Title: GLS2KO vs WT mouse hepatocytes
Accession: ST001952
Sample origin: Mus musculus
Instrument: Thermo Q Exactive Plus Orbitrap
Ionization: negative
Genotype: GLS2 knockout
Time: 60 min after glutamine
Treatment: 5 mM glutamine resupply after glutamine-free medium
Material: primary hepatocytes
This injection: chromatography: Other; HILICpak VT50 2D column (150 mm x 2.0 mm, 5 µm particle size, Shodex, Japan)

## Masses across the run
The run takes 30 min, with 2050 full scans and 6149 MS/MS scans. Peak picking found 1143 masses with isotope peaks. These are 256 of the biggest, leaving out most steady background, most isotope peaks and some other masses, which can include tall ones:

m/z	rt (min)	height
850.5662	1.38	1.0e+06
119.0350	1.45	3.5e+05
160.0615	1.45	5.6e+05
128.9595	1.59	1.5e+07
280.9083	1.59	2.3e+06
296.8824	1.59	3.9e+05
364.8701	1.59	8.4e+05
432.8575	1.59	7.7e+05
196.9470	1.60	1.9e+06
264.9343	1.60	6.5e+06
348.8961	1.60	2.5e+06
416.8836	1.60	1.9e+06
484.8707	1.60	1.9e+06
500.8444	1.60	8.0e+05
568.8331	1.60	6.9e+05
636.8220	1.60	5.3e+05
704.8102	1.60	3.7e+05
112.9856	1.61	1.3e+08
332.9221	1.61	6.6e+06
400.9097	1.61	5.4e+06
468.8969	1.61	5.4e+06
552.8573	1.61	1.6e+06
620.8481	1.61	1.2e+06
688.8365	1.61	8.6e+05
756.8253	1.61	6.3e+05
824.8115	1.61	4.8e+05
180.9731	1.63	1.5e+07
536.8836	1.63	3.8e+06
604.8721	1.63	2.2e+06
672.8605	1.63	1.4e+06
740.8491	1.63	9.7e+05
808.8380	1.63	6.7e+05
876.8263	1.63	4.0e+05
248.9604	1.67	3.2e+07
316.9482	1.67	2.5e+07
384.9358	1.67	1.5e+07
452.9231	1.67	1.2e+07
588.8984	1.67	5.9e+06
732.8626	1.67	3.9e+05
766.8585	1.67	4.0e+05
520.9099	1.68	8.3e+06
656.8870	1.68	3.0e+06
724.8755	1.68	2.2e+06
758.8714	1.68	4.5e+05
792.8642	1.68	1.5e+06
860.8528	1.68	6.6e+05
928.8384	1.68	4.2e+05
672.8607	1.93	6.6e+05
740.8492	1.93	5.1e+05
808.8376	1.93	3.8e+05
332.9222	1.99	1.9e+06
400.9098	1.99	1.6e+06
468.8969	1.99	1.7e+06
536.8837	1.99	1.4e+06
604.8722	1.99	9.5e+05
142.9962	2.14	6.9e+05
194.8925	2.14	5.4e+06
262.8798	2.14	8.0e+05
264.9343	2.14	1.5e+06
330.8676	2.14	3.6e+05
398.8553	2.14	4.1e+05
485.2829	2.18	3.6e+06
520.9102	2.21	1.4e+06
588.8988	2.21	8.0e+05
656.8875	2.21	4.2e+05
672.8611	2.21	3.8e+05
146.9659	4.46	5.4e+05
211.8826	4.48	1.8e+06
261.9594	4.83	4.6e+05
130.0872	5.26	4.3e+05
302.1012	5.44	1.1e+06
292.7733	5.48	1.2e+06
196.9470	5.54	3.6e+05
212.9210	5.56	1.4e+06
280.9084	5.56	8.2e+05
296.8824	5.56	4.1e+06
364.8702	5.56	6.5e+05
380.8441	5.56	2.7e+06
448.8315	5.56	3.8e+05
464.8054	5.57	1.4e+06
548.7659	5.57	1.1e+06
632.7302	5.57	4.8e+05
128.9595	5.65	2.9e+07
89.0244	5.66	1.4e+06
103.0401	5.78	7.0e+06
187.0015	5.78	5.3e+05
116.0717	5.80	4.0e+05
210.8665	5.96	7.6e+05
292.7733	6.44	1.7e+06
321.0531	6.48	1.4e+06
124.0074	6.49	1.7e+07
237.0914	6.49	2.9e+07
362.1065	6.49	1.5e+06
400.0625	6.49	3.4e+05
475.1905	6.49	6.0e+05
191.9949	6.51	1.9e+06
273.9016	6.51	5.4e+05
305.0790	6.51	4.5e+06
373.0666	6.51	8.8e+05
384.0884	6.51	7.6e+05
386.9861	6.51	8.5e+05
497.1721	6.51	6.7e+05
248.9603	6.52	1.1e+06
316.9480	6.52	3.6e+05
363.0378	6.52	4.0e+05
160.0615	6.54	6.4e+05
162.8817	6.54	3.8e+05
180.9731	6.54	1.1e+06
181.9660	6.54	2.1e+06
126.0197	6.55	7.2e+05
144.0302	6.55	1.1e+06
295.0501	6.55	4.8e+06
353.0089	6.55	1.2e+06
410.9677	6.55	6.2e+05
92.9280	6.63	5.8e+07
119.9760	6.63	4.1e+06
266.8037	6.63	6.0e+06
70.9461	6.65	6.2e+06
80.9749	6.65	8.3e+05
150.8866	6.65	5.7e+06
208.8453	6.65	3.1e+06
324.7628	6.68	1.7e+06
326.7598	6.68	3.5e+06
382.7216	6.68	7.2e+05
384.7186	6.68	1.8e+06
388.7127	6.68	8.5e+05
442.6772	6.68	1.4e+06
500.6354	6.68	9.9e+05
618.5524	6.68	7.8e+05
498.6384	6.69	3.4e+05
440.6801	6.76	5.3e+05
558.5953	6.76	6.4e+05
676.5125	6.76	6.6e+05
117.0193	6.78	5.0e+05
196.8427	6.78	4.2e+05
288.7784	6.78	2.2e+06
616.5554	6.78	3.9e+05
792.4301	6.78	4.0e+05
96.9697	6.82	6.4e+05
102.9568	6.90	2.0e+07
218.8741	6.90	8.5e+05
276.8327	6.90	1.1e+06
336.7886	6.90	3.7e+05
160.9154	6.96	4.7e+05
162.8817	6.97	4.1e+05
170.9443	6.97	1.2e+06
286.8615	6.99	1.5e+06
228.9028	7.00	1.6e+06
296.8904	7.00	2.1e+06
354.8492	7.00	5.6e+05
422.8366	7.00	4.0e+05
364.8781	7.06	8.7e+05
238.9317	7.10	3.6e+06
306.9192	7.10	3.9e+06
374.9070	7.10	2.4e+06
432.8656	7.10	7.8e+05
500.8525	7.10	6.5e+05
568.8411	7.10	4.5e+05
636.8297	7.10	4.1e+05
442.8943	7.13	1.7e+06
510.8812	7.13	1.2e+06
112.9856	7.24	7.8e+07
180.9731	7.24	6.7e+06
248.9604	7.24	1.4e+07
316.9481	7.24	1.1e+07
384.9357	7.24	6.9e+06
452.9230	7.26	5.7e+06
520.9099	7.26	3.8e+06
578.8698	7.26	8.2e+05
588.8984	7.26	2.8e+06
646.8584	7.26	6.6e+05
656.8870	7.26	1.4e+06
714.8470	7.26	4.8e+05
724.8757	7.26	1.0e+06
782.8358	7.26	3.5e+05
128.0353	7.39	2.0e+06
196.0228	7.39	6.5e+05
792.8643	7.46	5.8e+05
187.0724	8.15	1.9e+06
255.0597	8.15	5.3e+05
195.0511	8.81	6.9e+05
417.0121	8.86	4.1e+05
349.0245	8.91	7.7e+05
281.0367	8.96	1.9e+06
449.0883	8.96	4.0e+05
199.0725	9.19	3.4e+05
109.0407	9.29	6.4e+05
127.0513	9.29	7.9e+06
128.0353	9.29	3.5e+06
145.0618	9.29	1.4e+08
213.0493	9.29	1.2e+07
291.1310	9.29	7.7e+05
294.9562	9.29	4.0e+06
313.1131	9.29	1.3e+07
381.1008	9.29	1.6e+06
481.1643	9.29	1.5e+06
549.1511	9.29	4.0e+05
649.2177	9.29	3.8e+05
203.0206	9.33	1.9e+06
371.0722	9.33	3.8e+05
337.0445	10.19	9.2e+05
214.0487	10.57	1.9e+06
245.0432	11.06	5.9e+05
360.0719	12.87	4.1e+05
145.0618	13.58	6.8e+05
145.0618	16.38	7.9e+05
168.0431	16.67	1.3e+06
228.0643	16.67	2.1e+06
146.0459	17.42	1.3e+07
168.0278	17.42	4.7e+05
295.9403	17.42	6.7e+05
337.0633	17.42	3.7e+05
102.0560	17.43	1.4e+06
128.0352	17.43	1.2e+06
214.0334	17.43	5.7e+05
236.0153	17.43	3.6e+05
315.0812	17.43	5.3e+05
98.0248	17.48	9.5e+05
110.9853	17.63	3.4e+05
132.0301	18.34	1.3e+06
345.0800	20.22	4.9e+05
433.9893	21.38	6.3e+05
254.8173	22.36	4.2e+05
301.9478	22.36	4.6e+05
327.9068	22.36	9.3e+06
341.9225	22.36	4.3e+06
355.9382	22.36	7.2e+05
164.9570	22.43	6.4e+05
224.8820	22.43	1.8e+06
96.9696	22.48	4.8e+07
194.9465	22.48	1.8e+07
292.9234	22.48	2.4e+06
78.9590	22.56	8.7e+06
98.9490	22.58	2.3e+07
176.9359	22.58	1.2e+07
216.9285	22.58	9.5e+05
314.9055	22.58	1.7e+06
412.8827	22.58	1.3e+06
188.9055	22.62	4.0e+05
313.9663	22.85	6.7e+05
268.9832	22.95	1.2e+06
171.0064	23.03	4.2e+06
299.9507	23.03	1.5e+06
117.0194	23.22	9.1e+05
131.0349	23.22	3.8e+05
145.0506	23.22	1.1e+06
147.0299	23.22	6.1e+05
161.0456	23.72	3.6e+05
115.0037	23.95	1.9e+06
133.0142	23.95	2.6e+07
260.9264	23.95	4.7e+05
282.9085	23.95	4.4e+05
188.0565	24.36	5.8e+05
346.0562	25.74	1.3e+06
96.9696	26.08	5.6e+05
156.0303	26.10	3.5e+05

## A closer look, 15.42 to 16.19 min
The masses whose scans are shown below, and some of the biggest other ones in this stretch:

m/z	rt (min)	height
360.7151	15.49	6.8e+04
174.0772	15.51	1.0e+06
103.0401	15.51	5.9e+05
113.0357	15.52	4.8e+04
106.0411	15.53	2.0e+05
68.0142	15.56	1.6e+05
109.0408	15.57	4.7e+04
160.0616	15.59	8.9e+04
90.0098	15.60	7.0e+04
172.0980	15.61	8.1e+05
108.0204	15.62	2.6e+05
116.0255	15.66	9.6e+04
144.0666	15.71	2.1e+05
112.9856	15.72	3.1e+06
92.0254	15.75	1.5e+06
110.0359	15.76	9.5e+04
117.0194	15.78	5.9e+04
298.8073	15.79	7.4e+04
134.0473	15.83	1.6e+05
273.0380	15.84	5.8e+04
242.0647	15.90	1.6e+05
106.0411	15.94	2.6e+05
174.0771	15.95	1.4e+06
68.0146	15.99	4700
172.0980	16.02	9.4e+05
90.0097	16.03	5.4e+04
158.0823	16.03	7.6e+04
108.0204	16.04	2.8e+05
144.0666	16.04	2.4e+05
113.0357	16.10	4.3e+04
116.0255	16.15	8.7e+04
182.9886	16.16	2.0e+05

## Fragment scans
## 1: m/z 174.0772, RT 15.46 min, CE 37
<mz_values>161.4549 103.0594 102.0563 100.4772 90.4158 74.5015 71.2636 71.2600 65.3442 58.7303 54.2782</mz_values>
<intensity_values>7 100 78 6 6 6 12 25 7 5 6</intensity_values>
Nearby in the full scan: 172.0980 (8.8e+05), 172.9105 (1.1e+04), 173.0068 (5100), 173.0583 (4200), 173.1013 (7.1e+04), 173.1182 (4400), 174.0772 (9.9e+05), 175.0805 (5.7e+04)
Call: Ion C7H12NO4-, likely [M-H]- of C7H13NO4; structure open. Some main peaks are unassigned, so the spectrum may be mixed.

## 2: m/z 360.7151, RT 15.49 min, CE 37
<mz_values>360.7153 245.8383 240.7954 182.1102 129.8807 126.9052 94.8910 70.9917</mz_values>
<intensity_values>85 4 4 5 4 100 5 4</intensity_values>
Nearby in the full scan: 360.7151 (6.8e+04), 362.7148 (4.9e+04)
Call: Likely inorganic or metal-containing ion.

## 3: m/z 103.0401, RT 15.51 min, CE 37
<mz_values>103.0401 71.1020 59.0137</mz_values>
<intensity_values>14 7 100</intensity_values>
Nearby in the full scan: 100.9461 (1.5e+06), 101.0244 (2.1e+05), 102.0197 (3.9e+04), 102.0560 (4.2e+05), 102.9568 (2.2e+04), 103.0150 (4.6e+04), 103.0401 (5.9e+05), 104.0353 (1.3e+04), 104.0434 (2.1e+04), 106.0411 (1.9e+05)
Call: Ion formula C4H7O3-; adduct and structure open.
Peak formulas, by exact mass:
103.0401 C4H7O3- (precursor)
59.0137 C2H3O2- loss of C2H4O

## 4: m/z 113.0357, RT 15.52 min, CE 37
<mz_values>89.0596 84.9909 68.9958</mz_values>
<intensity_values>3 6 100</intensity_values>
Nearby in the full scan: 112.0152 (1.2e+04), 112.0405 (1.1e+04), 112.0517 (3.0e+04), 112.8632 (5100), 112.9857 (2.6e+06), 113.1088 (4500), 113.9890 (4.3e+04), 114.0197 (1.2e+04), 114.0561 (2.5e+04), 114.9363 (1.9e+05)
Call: Ion C4H5N2O2-, likely [M-H]- of C4H6N2O2; structure open. Some main peaks are unassigned, so the spectrum may be mixed. The spectrum may be mixed.

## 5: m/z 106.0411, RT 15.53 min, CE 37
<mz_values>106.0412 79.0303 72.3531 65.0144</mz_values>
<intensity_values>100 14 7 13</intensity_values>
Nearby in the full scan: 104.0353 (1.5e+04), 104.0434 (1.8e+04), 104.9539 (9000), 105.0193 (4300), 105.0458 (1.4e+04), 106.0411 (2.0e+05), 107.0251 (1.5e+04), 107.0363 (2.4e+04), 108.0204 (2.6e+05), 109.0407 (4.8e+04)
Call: Ion C5H4N3-, likely [M-H]- of C5H5N3; structure open.
Peak formulas, by exact mass:
106.0412 C5H4N3- (precursor)
79.0303 C4H3N2- loss of HCN
65.0144 C3HN2- loss of C2H3N

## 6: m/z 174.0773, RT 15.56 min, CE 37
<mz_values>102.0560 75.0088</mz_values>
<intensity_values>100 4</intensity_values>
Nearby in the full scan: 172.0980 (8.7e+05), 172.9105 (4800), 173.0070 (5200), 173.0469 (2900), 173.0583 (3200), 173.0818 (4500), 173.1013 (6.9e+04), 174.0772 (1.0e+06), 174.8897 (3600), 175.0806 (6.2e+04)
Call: Ion C7H12NO4-, likely [M-H]- of C7H13NO4; structure open. Class: Carboxylic acids and derivatives.
Peak formulas, by exact mass:
102.0560 C4H8NO2- loss of C3H4O2
75.0088 C2H3O3- loss of C5H9NO

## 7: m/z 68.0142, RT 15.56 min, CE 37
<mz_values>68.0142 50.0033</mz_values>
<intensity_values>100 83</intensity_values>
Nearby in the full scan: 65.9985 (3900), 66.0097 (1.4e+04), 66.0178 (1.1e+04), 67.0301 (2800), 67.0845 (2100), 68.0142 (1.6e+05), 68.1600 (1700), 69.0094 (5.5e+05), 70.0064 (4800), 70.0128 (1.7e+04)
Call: Ion C3H2NO-, likely [M-H]- of C3H3NO; structure open.
Peak formulas, by exact mass:
68.0142 C3H2NO- (precursor)
50.0033 C3N- loss of H2O

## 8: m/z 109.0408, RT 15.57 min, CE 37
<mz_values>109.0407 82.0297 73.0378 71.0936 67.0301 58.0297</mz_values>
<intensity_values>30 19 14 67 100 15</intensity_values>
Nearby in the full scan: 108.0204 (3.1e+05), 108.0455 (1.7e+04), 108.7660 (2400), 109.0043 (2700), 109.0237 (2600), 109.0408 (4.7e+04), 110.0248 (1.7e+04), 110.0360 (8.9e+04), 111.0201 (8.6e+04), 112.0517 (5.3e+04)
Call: Ion C5H5N2O-, likely [M-H]- of C5H6N2O; structure open.
Peak formulas, by exact mass:
109.0407 C5H5N2O- (precursor)
82.0297 C4H4NO- loss of HCN
67.0301 C3H3N2- loss of C2H2O
Structure candidates for C5H6N2O [M-H]-, most likely first:
1-Acetylimidazole, CC(=O)n1ccnc1 0.34
N-[(Z)-2-cyanoethenyl]acetamide, CC(=O)NC=CC#N 0.05
something else 0.61

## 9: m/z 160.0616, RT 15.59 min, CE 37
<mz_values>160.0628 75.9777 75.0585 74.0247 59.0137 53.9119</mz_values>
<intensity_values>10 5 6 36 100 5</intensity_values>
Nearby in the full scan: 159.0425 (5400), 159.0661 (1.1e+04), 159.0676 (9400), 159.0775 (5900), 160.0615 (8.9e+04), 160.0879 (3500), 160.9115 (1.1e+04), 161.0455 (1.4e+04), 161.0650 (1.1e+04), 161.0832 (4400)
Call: Ion formula C6H10NO4-; adduct and structure open.
Peak formulas, by exact mass:
160.0628 C6H10NO4- (precursor)
74.0247 C2H4NO2- loss of C4H6O2
59.0137 C2H3O2-

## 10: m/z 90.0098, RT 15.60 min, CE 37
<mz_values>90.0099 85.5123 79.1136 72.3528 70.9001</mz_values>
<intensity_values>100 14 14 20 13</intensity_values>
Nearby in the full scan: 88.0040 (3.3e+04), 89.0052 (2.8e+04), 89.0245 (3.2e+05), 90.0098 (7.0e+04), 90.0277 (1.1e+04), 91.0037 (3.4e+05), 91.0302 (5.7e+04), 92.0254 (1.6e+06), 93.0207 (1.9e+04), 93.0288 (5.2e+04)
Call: Ion formula C4N3-; adduct and structure open. This ion alone may not settle the call.

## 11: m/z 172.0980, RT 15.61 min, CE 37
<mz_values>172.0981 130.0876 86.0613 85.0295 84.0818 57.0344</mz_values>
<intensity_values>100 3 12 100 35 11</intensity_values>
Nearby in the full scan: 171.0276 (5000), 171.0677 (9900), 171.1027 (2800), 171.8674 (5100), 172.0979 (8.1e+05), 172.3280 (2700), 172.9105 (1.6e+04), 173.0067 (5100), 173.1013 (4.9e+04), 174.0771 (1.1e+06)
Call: Ion C8H14NO3-, likely [M-H]- of C8H15NO3; structure open.
Peak formulas, by exact mass:
172.0981 C8H14NO3- (precursor)
86.0613 C4H8NO- loss of C4H6O2
85.0295 C4H5O2- loss of C4H9NO
84.0818 C5H10N- loss of C3H4O3
57.0344 C3H5O-
Structure candidates for C8H15NO3 [M-H]-, most likely first:
CC(C)(C(=O)O)N1CCOCC1 0.33
something else 0.67

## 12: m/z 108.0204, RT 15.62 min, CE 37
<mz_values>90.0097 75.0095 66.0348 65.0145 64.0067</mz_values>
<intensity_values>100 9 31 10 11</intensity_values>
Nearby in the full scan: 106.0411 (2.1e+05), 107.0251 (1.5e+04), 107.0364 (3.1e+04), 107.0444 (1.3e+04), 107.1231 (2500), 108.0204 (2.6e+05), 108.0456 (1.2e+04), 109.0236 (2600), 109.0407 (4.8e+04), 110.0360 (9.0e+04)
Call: Ion C4H2N3O-, likely [M-H]- of C4H3N3O; structure open.
Peak formulas, by exact mass:
90.0097 C4N3- loss of H2O
65.0145 C3HN2- loss of HNCO
64.0067 C3N2-•
Structure candidates for C4H3N3O [M-H]-, most likely first:
2-[amino(hydroxy)methylidene]propanedinitrile, N#CC(C#N)=C(N)O 0.20
N#CCC(C#N)=NO (in silico) 0.11
2-[(hydroxyamino)methylidene]propanedinitrile, N#CC(C#N)=CNO 0.07
something else 0.62

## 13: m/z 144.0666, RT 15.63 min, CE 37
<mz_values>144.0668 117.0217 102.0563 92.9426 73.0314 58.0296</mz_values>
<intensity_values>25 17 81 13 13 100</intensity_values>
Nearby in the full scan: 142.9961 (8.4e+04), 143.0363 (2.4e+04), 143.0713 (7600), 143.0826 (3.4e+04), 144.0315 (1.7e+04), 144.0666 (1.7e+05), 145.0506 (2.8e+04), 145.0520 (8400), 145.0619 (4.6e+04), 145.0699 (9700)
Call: Ion C6H10NO3-, likely [M-H]- of C6H11NO3; structure open. Class: Carboxylic acids and derivatives.
Peak formulas, by exact mass:
144.0668 C6H10NO3- (precursor)
102.0563 C4H8NO2- loss of C2H2O
58.0296 C2H4NO- loss of C4H6O2
Structure candidates for C6H11NO3 [M-H]-, most likely first:
4-acetamidobutanoate, CC(=O)NCCCC(=O)O 0.31
3-acetamidobutanoic acid, CC(=O)NC(C)CC(=O)O 0.12
2-acetamidobutanoic acid, CCC(NC(C)=O)C(=O)O 0.06
something else 0.51

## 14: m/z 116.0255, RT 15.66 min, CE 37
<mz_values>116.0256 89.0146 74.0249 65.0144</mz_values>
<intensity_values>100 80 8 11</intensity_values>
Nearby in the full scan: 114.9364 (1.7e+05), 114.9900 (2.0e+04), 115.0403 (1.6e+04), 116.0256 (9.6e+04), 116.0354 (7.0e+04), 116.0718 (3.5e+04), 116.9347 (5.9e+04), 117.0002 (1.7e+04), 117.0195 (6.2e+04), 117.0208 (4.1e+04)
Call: Ion C6H2N3-, likely [M-H]- of C6H3N3; structure open.
Structure candidates for C6H3N3 [M-H]-, most likely first:
prop-1-ene-1,1,3-tricarbonitrile, N#CCC=C(C#N)C#N 0.11
1H-pyrrole-3,4-dicarbonitrile, N#Cc1c[nH]cc1C#N 0.04
1H-pyrrole-2,3-dicarbonitrile, N#Cc1cc[nH]c1C#N 0.03
something else 0.82

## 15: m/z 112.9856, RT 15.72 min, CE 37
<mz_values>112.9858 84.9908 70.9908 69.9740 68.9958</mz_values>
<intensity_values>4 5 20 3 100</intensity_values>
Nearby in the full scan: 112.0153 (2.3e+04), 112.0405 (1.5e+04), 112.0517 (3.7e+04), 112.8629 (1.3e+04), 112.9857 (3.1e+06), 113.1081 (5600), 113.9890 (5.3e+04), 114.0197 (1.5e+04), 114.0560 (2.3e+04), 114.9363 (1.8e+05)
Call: Ion formula C2F3O2-; adduct and structure open. May be an in-source fragment.
Peak formulas, by exact mass:
112.9858 C2F3O2- (precursor)
84.9908 CF3O- loss of CO
68.9958 CF3- loss of CO2

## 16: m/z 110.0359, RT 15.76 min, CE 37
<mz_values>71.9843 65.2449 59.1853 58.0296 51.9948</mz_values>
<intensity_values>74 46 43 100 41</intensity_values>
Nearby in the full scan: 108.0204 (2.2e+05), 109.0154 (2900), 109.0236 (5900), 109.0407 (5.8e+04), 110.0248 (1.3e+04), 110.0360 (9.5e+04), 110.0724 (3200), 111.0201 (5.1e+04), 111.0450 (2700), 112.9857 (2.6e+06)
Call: Ion formula C4H4N3O-; adduct and structure open. Some main peaks are unassigned, so the spectrum may be mixed.

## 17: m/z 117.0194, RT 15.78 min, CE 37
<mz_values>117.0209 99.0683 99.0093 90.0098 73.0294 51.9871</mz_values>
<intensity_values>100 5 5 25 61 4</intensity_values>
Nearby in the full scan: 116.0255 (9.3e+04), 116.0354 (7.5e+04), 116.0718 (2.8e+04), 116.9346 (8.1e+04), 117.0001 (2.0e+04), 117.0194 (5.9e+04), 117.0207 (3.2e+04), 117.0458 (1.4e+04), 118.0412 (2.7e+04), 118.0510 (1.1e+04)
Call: Ion C4H5O4-, likely [M-H]- of C4H6O4; structure open.
Peak formulas, by exact mass:
99.0093 C4H3O3- loss of H2O
73.0294 C3H5O2- loss of CO2
Structure candidates for C4H6O4 [M-H]-, most likely first:
Succinic acid, O=C(O)CCC(=O)O 0.30
Methylmalonic acid, CC(C(=O)O)C(=O)O 0.04
something else 0.66

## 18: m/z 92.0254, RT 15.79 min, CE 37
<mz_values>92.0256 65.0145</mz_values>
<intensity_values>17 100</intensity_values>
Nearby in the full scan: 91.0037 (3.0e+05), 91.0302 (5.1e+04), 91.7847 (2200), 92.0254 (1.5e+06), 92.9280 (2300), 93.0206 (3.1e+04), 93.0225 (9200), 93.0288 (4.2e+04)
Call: Ion formula C4H2N3-; adduct and structure open. Class: Organonitrogen compounds. May be an in-source fragment.
Peak formulas, by exact mass:
92.0256 C4H2N3- (precursor)
65.0145 C3HN2- loss of HCN

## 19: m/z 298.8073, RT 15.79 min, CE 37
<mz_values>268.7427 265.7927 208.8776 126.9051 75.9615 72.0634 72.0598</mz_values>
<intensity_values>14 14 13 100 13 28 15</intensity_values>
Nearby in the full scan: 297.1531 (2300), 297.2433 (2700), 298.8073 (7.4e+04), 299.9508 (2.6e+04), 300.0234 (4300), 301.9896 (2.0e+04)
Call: Likely inorganic or metal-containing ion.

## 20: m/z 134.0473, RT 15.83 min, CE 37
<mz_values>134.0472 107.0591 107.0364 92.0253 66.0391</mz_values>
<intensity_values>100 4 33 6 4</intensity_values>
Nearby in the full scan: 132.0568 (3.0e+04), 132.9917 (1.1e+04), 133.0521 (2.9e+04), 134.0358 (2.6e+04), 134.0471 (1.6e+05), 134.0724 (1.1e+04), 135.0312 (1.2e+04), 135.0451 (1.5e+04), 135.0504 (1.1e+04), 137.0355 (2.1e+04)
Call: Ion formula C5H4N5-; adduct and structure open.
Peak formulas, by exact mass:
134.0472 C5H4N5- (precursor)
107.0364 C4H3N4- loss of HCN
92.0253 C4H2N3- loss of CH2N2

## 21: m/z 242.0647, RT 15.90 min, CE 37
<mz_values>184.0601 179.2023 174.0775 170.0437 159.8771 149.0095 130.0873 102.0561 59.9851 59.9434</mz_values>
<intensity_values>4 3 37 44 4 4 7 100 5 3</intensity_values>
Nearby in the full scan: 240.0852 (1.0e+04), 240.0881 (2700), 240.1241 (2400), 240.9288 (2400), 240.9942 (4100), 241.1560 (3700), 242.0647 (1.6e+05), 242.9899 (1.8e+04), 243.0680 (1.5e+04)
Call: Ion C8H13NNaO6-, likely [M-H+HCOONa]- of C7H13NO4; structure open. Class: Carboxylic acids and derivatives. This ion alone may not settle the call.
Peak formulas, by exact mass:
184.0601 C6H11NNaO4- loss of C2H2O2
174.0775 C7H12NO4- loss of CHNaO2
170.0437 C5H9NNaO4- loss of C3H4O2
130.0873 C6H12NO2-
102.0561 C4H8NO2-

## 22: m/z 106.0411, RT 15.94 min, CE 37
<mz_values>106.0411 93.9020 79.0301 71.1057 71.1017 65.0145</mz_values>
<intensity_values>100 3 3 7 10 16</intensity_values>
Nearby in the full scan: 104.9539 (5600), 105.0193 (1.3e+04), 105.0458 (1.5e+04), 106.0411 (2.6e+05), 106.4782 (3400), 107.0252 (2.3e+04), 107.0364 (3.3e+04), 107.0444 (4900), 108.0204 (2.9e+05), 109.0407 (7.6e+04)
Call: Ion C5H4N3-, likely [M-H]- of C5H5N3; structure open.

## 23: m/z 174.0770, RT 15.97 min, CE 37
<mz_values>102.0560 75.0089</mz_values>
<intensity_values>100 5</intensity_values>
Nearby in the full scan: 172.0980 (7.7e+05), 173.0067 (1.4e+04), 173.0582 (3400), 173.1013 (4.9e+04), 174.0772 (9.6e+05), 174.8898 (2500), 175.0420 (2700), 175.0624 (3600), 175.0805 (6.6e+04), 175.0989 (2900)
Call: Ion C7H12NO4-, likely [M-H]- of C7H13NO4; structure open. Class: Carboxylic acids and derivatives.
Peak formulas, by exact mass:
102.0560 C4H8NO2- loss of C3H4O2
75.0089 C2H3O3- loss of C5H9NO

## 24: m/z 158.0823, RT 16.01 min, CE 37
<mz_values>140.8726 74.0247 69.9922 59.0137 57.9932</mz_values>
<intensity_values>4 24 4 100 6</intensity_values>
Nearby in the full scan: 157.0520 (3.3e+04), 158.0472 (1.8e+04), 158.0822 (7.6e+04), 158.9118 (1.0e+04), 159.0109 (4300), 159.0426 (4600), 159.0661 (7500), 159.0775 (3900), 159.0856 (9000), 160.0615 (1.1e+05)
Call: Ion C7H12NO3-, likely [M-H]- of C7H13NO3; structure open.
Peak formulas, by exact mass:
74.0247 C2H4NO2- loss of C5H8O
59.0137 C2H3O2- loss of C5H9NO
57.9932 CNO2-

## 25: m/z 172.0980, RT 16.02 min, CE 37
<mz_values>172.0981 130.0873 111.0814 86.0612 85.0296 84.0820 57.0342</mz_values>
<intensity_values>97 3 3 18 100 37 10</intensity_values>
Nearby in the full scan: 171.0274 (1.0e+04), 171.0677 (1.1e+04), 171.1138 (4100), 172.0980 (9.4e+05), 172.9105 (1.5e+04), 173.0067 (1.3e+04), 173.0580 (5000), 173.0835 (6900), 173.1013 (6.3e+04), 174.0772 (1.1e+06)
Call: Ion C8H14NO3-, likely [M-H]- of C8H15NO3; structure open.
Peak formulas, by exact mass:
172.0981 C8H14NO3- (precursor)
86.0612 C4H8NO- loss of C4H6O2
85.0296 C4H5O2- loss of C4H9NO
84.0820 C5H10N- loss of C3H4O3
57.0342 C3H5O-
Structure candidates for C8H15NO3 [M-H]-, most likely first:
CC(C)(C(=O)O)N1CCOCC1 0.33
something else 0.67

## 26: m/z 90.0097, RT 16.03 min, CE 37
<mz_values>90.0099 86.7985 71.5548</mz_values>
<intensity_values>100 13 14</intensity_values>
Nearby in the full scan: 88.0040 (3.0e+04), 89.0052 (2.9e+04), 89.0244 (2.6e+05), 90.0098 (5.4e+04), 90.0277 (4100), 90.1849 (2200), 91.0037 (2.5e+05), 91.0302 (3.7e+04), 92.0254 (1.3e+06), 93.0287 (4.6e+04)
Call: Ion formula C4N3-; adduct and structure open. This ion alone may not settle the call.

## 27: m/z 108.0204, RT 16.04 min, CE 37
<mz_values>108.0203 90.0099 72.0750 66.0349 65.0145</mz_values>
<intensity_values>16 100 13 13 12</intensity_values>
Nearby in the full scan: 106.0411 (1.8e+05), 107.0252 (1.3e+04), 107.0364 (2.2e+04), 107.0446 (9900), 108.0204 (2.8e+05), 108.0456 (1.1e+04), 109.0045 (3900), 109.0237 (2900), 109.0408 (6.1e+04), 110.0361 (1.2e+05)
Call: Ion C4H2N3O-, likely [M-H]- of C4H3N3O; structure open.
Peak formulas, by exact mass:
108.0203 C4H2N3O- (precursor)
90.0099 C4N3- loss of H2O
65.0145 C3HN2- loss of HNCO
Structure candidates for C4H3N3O [M-H]-, most likely first:
2-[amino(hydroxy)methylidene]propanedinitrile, N#CC(C#N)=C(N)O 0.20
N#CCC(C#N)=NO (in silico) 0.11
2-[(hydroxyamino)methylidene]propanedinitrile, N#CC(C#N)=CNO 0.07
something else 0.62

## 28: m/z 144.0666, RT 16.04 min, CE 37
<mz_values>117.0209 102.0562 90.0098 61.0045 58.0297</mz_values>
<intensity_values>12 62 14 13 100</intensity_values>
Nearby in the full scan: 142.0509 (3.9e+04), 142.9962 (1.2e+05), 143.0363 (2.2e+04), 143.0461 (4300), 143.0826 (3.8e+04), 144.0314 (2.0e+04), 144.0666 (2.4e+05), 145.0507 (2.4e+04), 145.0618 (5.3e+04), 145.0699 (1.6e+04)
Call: Ion C6H10NO3-, likely [M-H]- of C6H11NO3; structure open. Class: Carboxylic acids and derivatives.
Peak formulas, by exact mass:
102.0562 C4H8NO2- loss of C2H2O
58.0297 C2H4NO- loss of C4H6O2
Structure candidates for C6H11NO3 [M-H]-, most likely first:
4-acetamidobutanoate, CC(=O)NCCCC(=O)O 0.31
3-acetamidobutanoic acid, CC(=O)NC(C)CC(=O)O 0.12
2-acetamidobutanoic acid, CCC(NC(C)=O)C(=O)O 0.06
something else 0.51

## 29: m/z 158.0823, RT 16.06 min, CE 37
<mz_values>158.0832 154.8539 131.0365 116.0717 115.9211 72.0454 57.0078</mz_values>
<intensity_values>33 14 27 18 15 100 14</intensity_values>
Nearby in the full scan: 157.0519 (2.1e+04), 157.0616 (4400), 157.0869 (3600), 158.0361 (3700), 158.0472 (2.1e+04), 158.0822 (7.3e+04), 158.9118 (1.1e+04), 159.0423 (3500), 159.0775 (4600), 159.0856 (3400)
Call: Ion C7H12NO3-, likely [M-H]- of C7H13NO3; structure open.
Peak formulas, by exact mass:
158.0832 C7H12NO3- (precursor)
116.0717 C5H10NO2- loss of C2H2O
72.0454 C3H6NO- loss of C4H6O2
Structure candidates for C7H13NO3 [M-H]-, most likely first:
3-[acetyl(methyl)amino]butanoic acid, CC(=O)N(C)C(C)CC(=O)O 0.06
3-[acetyl(methyl)amino]-2-methylpropanoic acid, CC(=O)N(C)CC(C)C(=O)O 0.05
4-[acetyl(methyl)amino]butanoic acid, CC(=O)N(C)CCCC(=O)O 0.03
something else 0.86

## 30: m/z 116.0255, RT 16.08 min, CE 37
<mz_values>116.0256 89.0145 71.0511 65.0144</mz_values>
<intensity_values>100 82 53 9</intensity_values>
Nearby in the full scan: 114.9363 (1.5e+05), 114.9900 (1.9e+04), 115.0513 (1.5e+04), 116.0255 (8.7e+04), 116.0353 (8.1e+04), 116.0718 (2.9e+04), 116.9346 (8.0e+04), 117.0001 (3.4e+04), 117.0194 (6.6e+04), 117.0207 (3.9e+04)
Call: Ion C6H2N3-, likely [M-H]- of C6H3N3; structure open. The spectrum may be mixed.

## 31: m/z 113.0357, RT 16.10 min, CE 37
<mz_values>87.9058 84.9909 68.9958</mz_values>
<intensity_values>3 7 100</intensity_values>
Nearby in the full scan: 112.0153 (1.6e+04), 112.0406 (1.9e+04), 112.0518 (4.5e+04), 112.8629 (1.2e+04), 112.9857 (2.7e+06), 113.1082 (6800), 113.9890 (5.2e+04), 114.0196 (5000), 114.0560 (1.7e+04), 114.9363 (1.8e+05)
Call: Ion C4H5N2O2-, likely [M-H]- of C4H6N2O2; structure open. Some main peaks are unassigned, so the spectrum may be mixed. The spectrum may be mixed.

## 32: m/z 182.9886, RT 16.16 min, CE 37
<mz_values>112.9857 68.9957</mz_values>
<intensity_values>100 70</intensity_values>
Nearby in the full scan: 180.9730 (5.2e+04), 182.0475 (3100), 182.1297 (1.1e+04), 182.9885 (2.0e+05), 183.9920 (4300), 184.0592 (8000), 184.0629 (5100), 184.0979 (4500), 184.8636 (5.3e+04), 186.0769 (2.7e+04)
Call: Ion formula C3HF6O2-; adduct and structure open.
Peak formulas, by exact mass:
112.9857 C2F3O2- loss of CHF3
68.9957 CF3-

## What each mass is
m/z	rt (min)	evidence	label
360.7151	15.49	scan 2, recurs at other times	probably an inorganic or metal-containing ion (perhaps background, or a peak's tail)
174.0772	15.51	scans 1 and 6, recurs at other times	probably C7H13NO4 [M-H]- (the spectrum may be mixed) (perhaps background, or a peak's tail)
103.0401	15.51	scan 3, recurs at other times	C4H7O3- (perhaps background, or a peak's tail)
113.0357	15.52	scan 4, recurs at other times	probably C4H6N2O2 [M-H]- (the spectrum may be mixed) (perhaps background, or a peak's tail)
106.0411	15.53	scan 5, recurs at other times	probably C5H5N3 [M-H]- (perhaps background, or a peak's tail)
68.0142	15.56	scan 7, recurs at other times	probably C3H3NO [M-H]- (perhaps background, or a peak's tail)
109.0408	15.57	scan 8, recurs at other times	probably C5H6N2O [M-H]- (perhaps background, or a peak's tail)
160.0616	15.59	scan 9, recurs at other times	C6H10NO4- (perhaps background, or a peak's tail)
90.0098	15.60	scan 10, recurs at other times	probably C4N3- (perhaps background, or a peak's tail)
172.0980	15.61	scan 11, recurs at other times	probably C8H15NO3 [M-H]- (perhaps background, or a peak's tail)
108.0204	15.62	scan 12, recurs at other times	probably C4H3N3O [M-H]- (perhaps background, or a peak's tail)
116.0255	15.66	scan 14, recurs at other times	probably C6H3N3 [M-H]- (perhaps background, or a peak's tail)
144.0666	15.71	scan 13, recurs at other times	probably C6H11NO3 [M-H]- (perhaps background, or a peak's tail)
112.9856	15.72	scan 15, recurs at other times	C2F3O2- (perhaps background, or a peak's tail)
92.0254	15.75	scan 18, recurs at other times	C4H2N3- (perhaps background, or a peak's tail)
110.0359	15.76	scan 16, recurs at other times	probably C4H4N3O- (the spectrum may be mixed) (perhaps background, or a peak's tail)
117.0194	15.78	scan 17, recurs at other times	probably C4H6O4 [M-H]- (perhaps background, or a peak's tail)
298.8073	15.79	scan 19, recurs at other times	probably an inorganic or metal-containing ion (perhaps background, or a peak's tail)
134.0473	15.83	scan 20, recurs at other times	C5H4N5- (perhaps background, or a peak's tail)
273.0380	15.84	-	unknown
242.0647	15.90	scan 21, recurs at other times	probably C7H13NO4 [M-H+HCOONa]- (perhaps background, or a peak's tail)
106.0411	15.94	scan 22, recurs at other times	probably C5H5N3 [M-H]- (perhaps background, or a peak's tail)
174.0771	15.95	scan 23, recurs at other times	probably C7H13NO4 [M-H]- (perhaps background, or a peak's tail)
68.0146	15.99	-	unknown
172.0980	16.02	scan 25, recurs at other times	probably C8H15NO3 [M-H]- (perhaps background, or a peak's tail)
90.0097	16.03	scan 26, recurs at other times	probably C4N3- (perhaps background, or a peak's tail)
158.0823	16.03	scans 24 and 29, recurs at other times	probably C7H13NO3 [M-H]- (perhaps background, or a peak's tail)
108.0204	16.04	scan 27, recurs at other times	probably C4H3N3O [M-H]- (perhaps background, or a peak's tail)
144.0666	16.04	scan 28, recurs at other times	probably C6H11NO3 [M-H]- (perhaps background, or a peak's tail)
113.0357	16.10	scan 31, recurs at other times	probably C4H6N2O2 [M-H]- (the spectrum may be mixed) (perhaps background, or a peak's tail)
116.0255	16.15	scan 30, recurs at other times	probably C6H3N3 [M-H]- (the spectrum may be mixed) (perhaps background, or a peak's tail)
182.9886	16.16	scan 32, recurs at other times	C3HF6O2- (perhaps background, or a peak's tail)